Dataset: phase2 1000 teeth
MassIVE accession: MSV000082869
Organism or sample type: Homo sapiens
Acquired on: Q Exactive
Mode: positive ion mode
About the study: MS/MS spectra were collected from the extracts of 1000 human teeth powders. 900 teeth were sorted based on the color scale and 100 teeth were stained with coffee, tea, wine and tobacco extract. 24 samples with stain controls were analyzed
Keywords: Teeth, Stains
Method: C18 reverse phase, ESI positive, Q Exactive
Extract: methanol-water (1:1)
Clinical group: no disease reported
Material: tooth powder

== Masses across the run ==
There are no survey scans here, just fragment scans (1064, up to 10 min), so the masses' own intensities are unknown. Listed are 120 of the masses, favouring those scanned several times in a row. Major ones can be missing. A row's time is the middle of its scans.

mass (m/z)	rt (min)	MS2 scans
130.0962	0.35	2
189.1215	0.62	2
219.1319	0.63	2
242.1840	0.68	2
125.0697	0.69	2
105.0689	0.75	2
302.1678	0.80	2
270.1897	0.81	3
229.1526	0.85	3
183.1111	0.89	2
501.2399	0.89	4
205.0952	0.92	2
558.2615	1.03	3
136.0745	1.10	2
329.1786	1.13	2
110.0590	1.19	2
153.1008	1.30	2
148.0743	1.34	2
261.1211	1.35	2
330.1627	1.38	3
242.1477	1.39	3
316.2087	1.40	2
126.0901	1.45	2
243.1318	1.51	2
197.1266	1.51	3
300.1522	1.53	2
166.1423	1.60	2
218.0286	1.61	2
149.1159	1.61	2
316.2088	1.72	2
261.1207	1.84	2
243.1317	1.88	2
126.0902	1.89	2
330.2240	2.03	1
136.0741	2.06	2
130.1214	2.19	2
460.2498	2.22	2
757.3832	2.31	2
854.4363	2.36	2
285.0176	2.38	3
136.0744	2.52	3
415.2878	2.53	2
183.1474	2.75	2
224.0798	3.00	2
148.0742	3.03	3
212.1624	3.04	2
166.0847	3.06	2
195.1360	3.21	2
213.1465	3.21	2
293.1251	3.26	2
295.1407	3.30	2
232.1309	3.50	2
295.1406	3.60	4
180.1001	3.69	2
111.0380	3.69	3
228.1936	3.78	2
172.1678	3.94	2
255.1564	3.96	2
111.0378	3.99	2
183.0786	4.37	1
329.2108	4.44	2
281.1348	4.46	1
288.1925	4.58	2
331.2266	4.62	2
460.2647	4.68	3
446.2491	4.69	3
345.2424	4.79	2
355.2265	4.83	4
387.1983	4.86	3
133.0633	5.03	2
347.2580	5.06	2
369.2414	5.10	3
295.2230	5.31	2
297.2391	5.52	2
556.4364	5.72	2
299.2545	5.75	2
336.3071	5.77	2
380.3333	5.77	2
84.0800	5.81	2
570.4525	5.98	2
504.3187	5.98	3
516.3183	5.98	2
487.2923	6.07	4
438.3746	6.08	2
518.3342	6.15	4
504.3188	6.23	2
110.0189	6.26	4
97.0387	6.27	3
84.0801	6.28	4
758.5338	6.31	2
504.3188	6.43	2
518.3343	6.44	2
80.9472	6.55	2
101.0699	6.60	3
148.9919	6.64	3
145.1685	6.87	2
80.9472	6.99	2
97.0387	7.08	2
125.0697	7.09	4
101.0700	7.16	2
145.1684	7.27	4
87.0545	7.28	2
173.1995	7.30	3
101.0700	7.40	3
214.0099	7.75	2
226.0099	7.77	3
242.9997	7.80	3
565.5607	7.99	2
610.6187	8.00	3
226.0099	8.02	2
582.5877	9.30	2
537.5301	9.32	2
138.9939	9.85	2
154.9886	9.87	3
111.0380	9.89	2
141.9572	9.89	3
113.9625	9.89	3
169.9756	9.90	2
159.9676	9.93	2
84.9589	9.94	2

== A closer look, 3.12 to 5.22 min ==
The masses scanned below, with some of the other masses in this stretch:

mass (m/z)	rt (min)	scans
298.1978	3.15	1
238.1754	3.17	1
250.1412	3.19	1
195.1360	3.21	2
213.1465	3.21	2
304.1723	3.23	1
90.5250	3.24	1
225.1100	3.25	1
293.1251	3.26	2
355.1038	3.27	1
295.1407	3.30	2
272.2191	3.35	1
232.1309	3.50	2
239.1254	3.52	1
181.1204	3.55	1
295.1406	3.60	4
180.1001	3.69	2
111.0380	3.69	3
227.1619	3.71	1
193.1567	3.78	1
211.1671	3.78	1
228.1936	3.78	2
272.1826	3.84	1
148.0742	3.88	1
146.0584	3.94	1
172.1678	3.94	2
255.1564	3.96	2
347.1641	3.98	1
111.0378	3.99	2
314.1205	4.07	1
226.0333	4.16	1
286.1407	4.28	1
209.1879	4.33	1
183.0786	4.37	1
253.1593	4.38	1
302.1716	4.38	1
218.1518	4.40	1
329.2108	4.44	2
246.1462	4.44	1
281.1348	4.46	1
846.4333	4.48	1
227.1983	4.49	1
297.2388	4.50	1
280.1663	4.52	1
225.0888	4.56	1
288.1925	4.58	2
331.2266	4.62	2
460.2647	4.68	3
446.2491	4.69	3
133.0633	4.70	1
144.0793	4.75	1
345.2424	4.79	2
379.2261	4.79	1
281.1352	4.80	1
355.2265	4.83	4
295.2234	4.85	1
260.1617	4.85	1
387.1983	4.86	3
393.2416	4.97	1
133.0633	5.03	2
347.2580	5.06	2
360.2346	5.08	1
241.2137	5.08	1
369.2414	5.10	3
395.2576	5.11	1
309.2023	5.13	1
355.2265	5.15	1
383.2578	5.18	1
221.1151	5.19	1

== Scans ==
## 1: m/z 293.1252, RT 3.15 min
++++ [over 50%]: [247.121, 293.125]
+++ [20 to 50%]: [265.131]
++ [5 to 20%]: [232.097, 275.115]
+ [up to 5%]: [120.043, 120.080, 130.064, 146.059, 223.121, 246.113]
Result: Likely Blebbistatin, Cc1ccc2c(c1)C(=O)C1(O)CCN(c3ccccc3)C1=N2 (C18H16N2O2, [M+H]+). Estimated probability 0.74.
Chance of each structure for C18H16N2O2 [M+H]+:
  Blebbistatin, Cc1ccc2c(c1)C(=O)C1(O)CCN(c3ccccc3)C1=N2: 0.74
  something else: 0.26
Peak formulas, by exact mass:
  120.043 C7H6NO+
  120.080 C8H10N+
  223.121 C15H15N2+
  232.097 C16H12N2+•
  247.121 C17H15N2+
  265.131 C17H17N2O+
  275.115 C18H15N2O+
  293.125 precursor

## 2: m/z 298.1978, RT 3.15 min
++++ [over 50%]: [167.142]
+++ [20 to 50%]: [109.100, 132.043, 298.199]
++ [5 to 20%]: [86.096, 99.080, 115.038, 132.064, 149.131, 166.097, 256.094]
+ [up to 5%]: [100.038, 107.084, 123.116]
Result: Best ion formula, uncertain: C16H28NO4+. Estimated probability 0.85.
Peak formulas, by exact mass:
  86.096 C5H12N+
  99.080 C6H11O+
  100.038 C4H6NO2+
  109.100 C8H13+
  115.038 C5H7O3+
  132.043 C8H6NO+
  132.064 C5H10NO3+
  149.131 C11H17+
  167.142 C11H19O+
  298.199 precursor

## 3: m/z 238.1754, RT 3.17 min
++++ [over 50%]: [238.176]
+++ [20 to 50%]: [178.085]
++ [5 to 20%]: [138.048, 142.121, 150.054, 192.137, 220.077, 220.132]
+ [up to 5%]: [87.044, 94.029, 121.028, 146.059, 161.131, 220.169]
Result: The ion is C12H25NNaO2+. This ion alone may not settle the call.

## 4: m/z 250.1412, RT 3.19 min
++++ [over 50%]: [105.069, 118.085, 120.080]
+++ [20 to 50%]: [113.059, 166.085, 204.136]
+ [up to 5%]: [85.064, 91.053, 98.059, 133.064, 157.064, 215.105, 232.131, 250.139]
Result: The ion is C14H20NO3+. Estimated probability 1.00.
Peak formulas, by exact mass:
  91.053 C7H7+
  98.059 C5H8NO+
  105.069 C8H9+
  113.059 C6H9O2+
  118.085 C5H12NO2+
  120.080 C8H10N+
  166.085 C9H12NO2+
  204.136 C13H18NO+
  215.105 C14H15O2+
  232.131 C14H18NO2+
  250.139 precursor

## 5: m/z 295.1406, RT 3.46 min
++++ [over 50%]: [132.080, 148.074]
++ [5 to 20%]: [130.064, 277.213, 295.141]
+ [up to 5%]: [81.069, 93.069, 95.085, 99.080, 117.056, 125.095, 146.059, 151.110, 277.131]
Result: Best ion formula, uncertain: C18H19N2O2+. Estimated probability 0.66.
Peak formulas, by exact mass:
  130.064 C9H8N+
  132.080 C9H10N+
  146.059 C9H8NO+
  148.074 C9H10NO+
  277.131 C18H17N2O+
  295.141 precursor

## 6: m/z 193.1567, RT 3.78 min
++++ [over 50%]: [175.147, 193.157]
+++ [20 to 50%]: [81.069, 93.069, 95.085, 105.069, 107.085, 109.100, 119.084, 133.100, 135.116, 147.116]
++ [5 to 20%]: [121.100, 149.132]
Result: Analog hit: 12-Hydroxy lauric acid | O=C(O)CCCCCCCCCCCO | [M+H-2H2O]+ | delta +12.0000 | +C. 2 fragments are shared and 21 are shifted. That gives C13H21O+. Treat the relationship as a lead only.
Peak formulas, by exact mass:
  81.069 C6H9+
  93.069 C7H9+
  95.085 C7H11+
  105.069 C8H9+
  107.085 C8H11+
  109.100 C8H13+
  119.084 C9H11+
  121.100 C9H13+
  133.100 C10H13+
  135.116 C10H15+
  147.116 C11H15+
  149.132 C11H17+
  175.147 C13H19+
  193.157 precursor

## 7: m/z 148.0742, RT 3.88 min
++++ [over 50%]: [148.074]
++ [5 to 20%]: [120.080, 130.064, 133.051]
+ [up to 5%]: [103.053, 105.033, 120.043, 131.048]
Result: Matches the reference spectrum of 3-methyl-2-oxindole. Formula C9H9NO, ion [M+H]+, structure CC1C(O)=Nc2ccccc21. Ambiguous: Cc1c(O)[nH]c2ccccc12 fits too.
Peak formulas, by exact mass:
  103.053 C8H7+
  105.033 C7H5O+
  120.080 C8H10N+
  130.064 C9H8N+
  131.048 C9H7O+
  133.051 C8H7NO+•
  148.074 precursor

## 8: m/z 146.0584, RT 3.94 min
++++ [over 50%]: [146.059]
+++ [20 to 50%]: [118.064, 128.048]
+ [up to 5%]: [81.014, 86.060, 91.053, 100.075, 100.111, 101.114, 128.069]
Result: The ion is C9H8NO+. Estimated probability 1.00.
Peak formulas, by exact mass:
  91.053 C7H7+
  118.064 C8H8N+
  128.048 C9H6N+
  146.059 precursor

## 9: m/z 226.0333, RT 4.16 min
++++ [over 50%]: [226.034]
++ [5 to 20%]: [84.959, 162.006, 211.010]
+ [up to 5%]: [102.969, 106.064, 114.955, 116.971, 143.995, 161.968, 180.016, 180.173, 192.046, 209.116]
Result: Neutral losses: H2S to 192.046. No confident formula. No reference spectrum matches.

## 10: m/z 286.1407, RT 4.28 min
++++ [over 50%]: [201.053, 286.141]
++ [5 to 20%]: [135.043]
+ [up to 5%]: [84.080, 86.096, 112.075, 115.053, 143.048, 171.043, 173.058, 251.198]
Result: The ion is C17H20NO3+. Estimated probability 1.00. Likely class: Benzodioxoles.
Peak formulas, by exact mass:
  112.075 C6H10NO+
  115.053 C9H7+
  135.043 C8H7O2+
  143.048 C10H7O+
  171.043 C11H7O2+
  201.053 C12H9O3+
  286.141 precursor

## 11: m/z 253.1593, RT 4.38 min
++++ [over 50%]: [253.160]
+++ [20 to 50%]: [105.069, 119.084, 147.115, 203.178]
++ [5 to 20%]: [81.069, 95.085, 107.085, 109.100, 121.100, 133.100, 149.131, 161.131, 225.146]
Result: Best ion formula, uncertain: C15H25OS+. Estimated probability 0.58.
Peak formulas, by exact mass:
  81.069 C6H9+
  95.085 C7H11+
  105.069 C8H9+
  107.085 C8H11+
  109.100 C8H13+
  119.084 C9H11+
  121.100 C9H13+
  133.100 C10H13+
  147.115 C11H15+
  149.131 C11H17+
  161.131 C12H17+
  203.178 C15H23+
  253.160 precursor

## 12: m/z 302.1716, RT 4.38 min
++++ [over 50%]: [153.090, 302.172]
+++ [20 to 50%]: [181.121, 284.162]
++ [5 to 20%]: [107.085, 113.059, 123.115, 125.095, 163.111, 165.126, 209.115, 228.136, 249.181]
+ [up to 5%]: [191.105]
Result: The ion is C18H24NO3+. Estimated probability 0.99.
Peak formulas, by exact mass:
  107.085 C8H11+
  113.059 C6H9O2+
  123.115 C9H15+
  125.095 C8H13O+
  153.090 C9H13O2+
  163.111 C11H15O+
  165.126 C11H17O+
  181.121 C11H17O2+
  209.115 C12H17O3+
  228.136 C15H18NO+
  284.162 C18H22NO2+
  302.172 precursor

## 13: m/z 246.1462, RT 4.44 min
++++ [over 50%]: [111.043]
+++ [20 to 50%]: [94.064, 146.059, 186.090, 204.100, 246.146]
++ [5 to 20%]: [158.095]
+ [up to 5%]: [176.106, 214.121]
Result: The ion is C15H20NO2+. Estimated probability 1.00.
Peak formulas, by exact mass:
  94.064 C6H8N+
  111.043 C6H7O2+
  146.059 C9H8NO+
  158.095 C11H12N+
  186.090 C12H12NO+
  204.100 C12H14NO2+
  246.146 precursor

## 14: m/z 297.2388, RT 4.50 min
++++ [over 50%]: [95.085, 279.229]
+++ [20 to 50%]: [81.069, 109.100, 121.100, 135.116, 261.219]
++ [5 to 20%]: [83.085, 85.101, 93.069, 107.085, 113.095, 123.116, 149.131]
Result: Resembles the [M+H-H2O]+ spectrum of FA 18:2 (m/z 263.2369); the precursor differs by +H2O2. (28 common, 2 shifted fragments) That gives C18H33O3+. Most simply two hydroxyls across a double bond, position undetermined. The formula is firmer than the structure.
Peak formulas, by exact mass:
  81.069 C6H9+
  83.085 C6H11+
  85.101 C6H13+
  93.069 C7H9+
  95.085 C7H11+
  107.085 C8H11+
  109.100 C8H13+
  113.095 C7H13O+
  121.100 C9H13+
  123.116 C9H15+
  135.116 C10H15+
  149.131 C11H17+
  279.229 C18H31O2+

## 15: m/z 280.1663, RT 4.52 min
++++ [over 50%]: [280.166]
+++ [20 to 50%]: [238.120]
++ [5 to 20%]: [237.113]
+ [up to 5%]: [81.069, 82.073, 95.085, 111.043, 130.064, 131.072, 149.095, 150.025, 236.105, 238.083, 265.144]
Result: Best ion formula, uncertain: C19H22NO+. Estimated probability 0.79.
Peak formulas, by exact mass:
  81.069 C6H9+
  95.085 C7H11+
  130.064 C9H8N+
  131.072 C9H9N+•
  149.095 C10H13O+
  236.105 C16H14NO+
  237.113 C16H15NO+•
  238.120 C16H16NO+
  265.144 C18H19NO+•
  280.166 precursor

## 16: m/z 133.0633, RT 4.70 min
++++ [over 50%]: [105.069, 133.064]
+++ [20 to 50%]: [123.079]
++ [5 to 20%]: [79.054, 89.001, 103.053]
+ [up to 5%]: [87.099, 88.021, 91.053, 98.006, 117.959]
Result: The ion is C9H9O+. Estimated probability 1.00. Likely class: Benzene and substituted derivatives.
Peak formulas, by exact mass:
  79.054 C6H7+
  103.053 C8H7+
  105.069 C8H9+
  133.064 precursor

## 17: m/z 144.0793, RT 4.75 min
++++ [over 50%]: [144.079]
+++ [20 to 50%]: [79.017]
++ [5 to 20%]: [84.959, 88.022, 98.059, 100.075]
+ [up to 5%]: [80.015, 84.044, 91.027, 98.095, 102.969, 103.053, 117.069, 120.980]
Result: Best ion formula, uncertain: C10H10N+. This spectrum alone may not be enough to confirm it.

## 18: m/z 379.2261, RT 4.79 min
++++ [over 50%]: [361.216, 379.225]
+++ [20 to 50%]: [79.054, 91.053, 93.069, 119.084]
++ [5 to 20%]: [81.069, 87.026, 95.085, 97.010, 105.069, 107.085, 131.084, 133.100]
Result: The ion is C22H35O3S+. Estimated probability 0.91.
Peak formulas, by exact mass:
  79.054 C6H7+
  81.069 C6H9+
  87.026 C4H7S+
  91.053 C7H7+
  93.069 C7H9+
  95.085 C7H11+
  97.010 C5H5S+
  105.069 C8H9+
  107.085 C8H11+
  119.084 C9H11+
  131.084 C10H11+
  133.100 C10H13+
  361.216 C22H33O2S+
  379.225 precursor

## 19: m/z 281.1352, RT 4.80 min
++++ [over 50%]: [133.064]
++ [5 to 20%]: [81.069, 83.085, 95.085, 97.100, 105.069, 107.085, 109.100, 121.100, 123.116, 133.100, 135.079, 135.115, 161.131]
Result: The ion is C15H21O5+. Estimated probability 0.99.
Peak formulas, by exact mass:
  81.069 C6H9+
  83.085 C6H11+
  95.085 C7H11+
  97.100 C7H13+
  105.069 C8H9+
  107.085 C8H11+
  109.100 C8H13+
  121.100 C9H13+
  123.116 C9H15+
  133.064 C9H9O+
  133.100 C10H13+
  135.079 C9H11O+
  135.115 C10H15+
  161.131 C12H17+

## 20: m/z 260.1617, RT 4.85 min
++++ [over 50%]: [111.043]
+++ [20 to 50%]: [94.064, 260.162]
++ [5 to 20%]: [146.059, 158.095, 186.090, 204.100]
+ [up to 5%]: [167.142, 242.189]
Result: The ion is C16H22NO2+. Estimated probability 0.99. Likely class: Benzene and substituted derivatives.
Peak formulas, by exact mass:
  94.064 C6H8N+
  111.043 C6H7O2+
  146.059 C9H8NO+
  158.095 C11H12N+
  186.090 C12H12NO+
  204.100 C12H14NO2+
  260.162 precursor

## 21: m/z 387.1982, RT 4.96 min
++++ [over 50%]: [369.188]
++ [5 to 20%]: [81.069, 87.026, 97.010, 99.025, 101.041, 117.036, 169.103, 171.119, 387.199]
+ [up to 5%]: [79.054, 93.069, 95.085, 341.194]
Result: Best ion formula, uncertain: C20H35O3S2+. Estimated probability 0.67.
Peak formulas, by exact mass:
  79.054 C6H7+
  81.069 C6H9+
  87.026 C4H7S+
  93.069 C7H9+
  95.085 C7H11+
  97.010 C5H5S+
  99.025 C5H7S+
  101.041 C5H9S+
  117.036 C5H9OS+
  169.103 C10H17S+
  171.119 C10H19S+
  341.194 C19H33OS2+
  369.188 C20H33O2S2+
  387.199 precursor

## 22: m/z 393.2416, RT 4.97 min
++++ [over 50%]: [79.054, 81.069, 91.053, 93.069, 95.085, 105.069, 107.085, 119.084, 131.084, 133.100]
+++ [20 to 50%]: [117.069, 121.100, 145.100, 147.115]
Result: Candidate ion formulas, none certain: C23H37O3S+, score 0.77. Assuming C23H37O3S+: peaks explained: 147.115 C11H15+, 145.100 C11H13+, 133.100 C10H13+, 131.084 C10H11+, 121.100 C9H13+, 119.084 C9H11+, 117.069 C9H9+, 107.085 C8H11+, 105.069 C8H9+, 95.085 C7H11+, 93.069 C7H9+, 91.053 C7H7+, 81.069 C6H9+, 79.054 C6H7+. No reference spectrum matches.

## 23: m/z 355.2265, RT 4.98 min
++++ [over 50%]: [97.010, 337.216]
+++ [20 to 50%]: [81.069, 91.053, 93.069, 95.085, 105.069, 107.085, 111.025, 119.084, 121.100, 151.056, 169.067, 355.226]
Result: The ion is C20H35O3S+. Estimated probability 0.90.
Peak formulas, by exact mass:
  81.069 C6H9+
  91.053 C7H7+
  93.069 C7H9+
  95.085 C7H11+
  97.010 C5H5S+
  105.069 C8H9+
  107.085 C8H11+
  111.025 C6H7S+
  119.084 C9H11+
  121.100 C9H13+
  151.056 C9H11S+
  169.067 C9H13OS+
  337.216 C20H33O2S+
  355.226 precursor

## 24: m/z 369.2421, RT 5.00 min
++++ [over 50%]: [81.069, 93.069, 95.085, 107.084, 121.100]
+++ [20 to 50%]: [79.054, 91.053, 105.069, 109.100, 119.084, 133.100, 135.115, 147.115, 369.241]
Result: Candidate ion formulas, none certain: C21H37O3S+, score 0.75. Assuming C21H37O3S+: fragments: 147.115 C11H15+, 135.115 C10H15+, 133.100 C10H13+, 121.100 C9H13+, 119.084 C9H11+, 109.100 C8H13+, 107.084 C8H11+, 105.069 C8H9+, 95.085 C7H11+, 93.069 C7H9+, 91.053 C7H7+, 81.069 C6H9+, 79.054 C6H7+. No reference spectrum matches.

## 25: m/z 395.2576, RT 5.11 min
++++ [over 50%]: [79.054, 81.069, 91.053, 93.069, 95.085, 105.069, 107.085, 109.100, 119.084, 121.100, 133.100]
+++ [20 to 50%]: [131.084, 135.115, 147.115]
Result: Best ion formula, uncertain: C23H39O3S+. Estimated probability 0.69.
Peak formulas, by exact mass:
  79.054 C6H7+
  81.069 C6H9+
  91.053 C7H7+
  93.069 C7H9+
  95.085 C7H11+
  105.069 C8H9+
  107.085 C8H11+
  109.100 C8H13+
  119.084 C9H11+
  121.100 C9H13+
  131.084 C10H11+
  133.100 C10H13+
  135.115 C10H15+
  147.115 C11H15+

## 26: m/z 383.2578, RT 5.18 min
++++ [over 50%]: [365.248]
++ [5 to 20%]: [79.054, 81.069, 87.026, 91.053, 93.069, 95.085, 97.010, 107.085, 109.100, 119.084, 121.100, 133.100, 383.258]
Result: The ion is C22H39O3S+. Estimated probability 0.96.
Peak formulas, by exact mass:
  79.054 C6H7+
  81.069 C6H9+
  87.026 C4H7S+
  91.053 C7H7+
  93.069 C7H9+
  95.085 C7H11+
  97.010 C5H5S+
  107.085 C8H11+
  109.100 C8H13+
  119.084 C9H11+
  121.100 C9H13+
  133.100 C10H13+
  365.248 C22H37O2S+
  383.258 precursor

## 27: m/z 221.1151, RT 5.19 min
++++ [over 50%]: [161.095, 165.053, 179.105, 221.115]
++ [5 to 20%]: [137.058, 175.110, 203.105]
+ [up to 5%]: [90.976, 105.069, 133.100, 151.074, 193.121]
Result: The ion is C13H17O3+. Estimated probability 1.00.
Peak formulas, by exact mass:
  137.058 C8H9O2+
  161.095 C11H13O+
  165.053 C9H9O3+
  175.110 C12H15O+
  179.105 C11H15O2+
  193.121 C12H17O2+
  203.105 C13H15O2+
  221.115 precursor

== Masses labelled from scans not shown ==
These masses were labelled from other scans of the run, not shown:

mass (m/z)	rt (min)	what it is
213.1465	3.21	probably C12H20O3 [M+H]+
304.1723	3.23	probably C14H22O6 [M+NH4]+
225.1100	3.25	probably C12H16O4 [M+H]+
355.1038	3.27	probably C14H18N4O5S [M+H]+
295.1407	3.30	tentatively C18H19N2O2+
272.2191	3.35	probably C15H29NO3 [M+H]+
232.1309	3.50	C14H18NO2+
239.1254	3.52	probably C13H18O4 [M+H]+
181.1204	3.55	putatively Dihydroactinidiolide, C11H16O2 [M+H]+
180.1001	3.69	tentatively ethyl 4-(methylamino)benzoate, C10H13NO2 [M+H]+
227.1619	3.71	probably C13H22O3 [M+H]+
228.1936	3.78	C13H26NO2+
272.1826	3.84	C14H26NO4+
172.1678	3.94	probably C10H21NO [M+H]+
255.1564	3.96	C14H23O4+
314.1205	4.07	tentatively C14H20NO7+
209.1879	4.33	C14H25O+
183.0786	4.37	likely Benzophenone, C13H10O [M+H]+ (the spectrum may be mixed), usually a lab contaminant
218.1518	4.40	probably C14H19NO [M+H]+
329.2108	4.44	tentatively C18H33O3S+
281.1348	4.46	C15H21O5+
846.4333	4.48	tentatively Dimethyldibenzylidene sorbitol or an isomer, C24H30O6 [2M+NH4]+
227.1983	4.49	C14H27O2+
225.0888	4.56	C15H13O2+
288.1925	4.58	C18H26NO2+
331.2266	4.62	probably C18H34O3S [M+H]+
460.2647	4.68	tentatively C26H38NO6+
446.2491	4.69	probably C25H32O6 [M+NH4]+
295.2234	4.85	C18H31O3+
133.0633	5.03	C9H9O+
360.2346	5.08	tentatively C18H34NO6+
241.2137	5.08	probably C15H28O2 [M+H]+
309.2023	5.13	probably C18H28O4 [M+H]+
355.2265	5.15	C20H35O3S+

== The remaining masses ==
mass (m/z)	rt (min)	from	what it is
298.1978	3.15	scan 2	tentatively C16H28NO4+
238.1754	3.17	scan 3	probably C12H25NNaO2+
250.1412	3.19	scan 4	C14H20NO3+
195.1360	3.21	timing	probably [M+H-H2O]+ of the molecule that gives 213.1465 (C12H20O3)
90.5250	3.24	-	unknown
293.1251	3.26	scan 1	likely Blebbistatin, C18H16N2O2 [M+H]+
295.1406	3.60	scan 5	tentatively C18H19N2O2+
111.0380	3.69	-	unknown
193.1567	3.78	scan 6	C13H21O+
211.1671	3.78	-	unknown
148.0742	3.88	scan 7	putatively 3-methyl-2-oxindole or an isomer, C9H9NO [M+H]+
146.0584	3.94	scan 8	C9H8NO+
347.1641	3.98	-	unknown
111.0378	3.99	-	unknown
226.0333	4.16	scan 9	unknown
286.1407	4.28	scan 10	C17H20NO3+
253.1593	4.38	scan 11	tentatively C15H25OS+
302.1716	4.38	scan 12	C18H24NO3+
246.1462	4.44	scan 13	C15H20NO2+
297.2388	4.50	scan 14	C18H33O3+
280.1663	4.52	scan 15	tentatively C19H22NO+
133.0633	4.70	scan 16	C9H9O+
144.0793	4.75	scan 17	tentatively C10H10N+
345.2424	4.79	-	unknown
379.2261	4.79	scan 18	C22H35O3S+
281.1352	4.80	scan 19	C15H21O5+
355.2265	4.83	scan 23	C20H35O3S+
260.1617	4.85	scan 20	C16H22NO2+
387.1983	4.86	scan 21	tentatively C20H35O3S2+
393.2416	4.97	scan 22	unknown
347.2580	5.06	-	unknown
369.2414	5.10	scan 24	unknown
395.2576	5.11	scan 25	tentatively C23H39O3S+
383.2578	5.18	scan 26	C22H39O3S+
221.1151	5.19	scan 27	C13H17O3+

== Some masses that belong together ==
- At 3.21 min, 2 masses probably come from one molecule, C12H20O3: 213.1465 [M+H]+ and 195.1360 [M+H-H2O]+.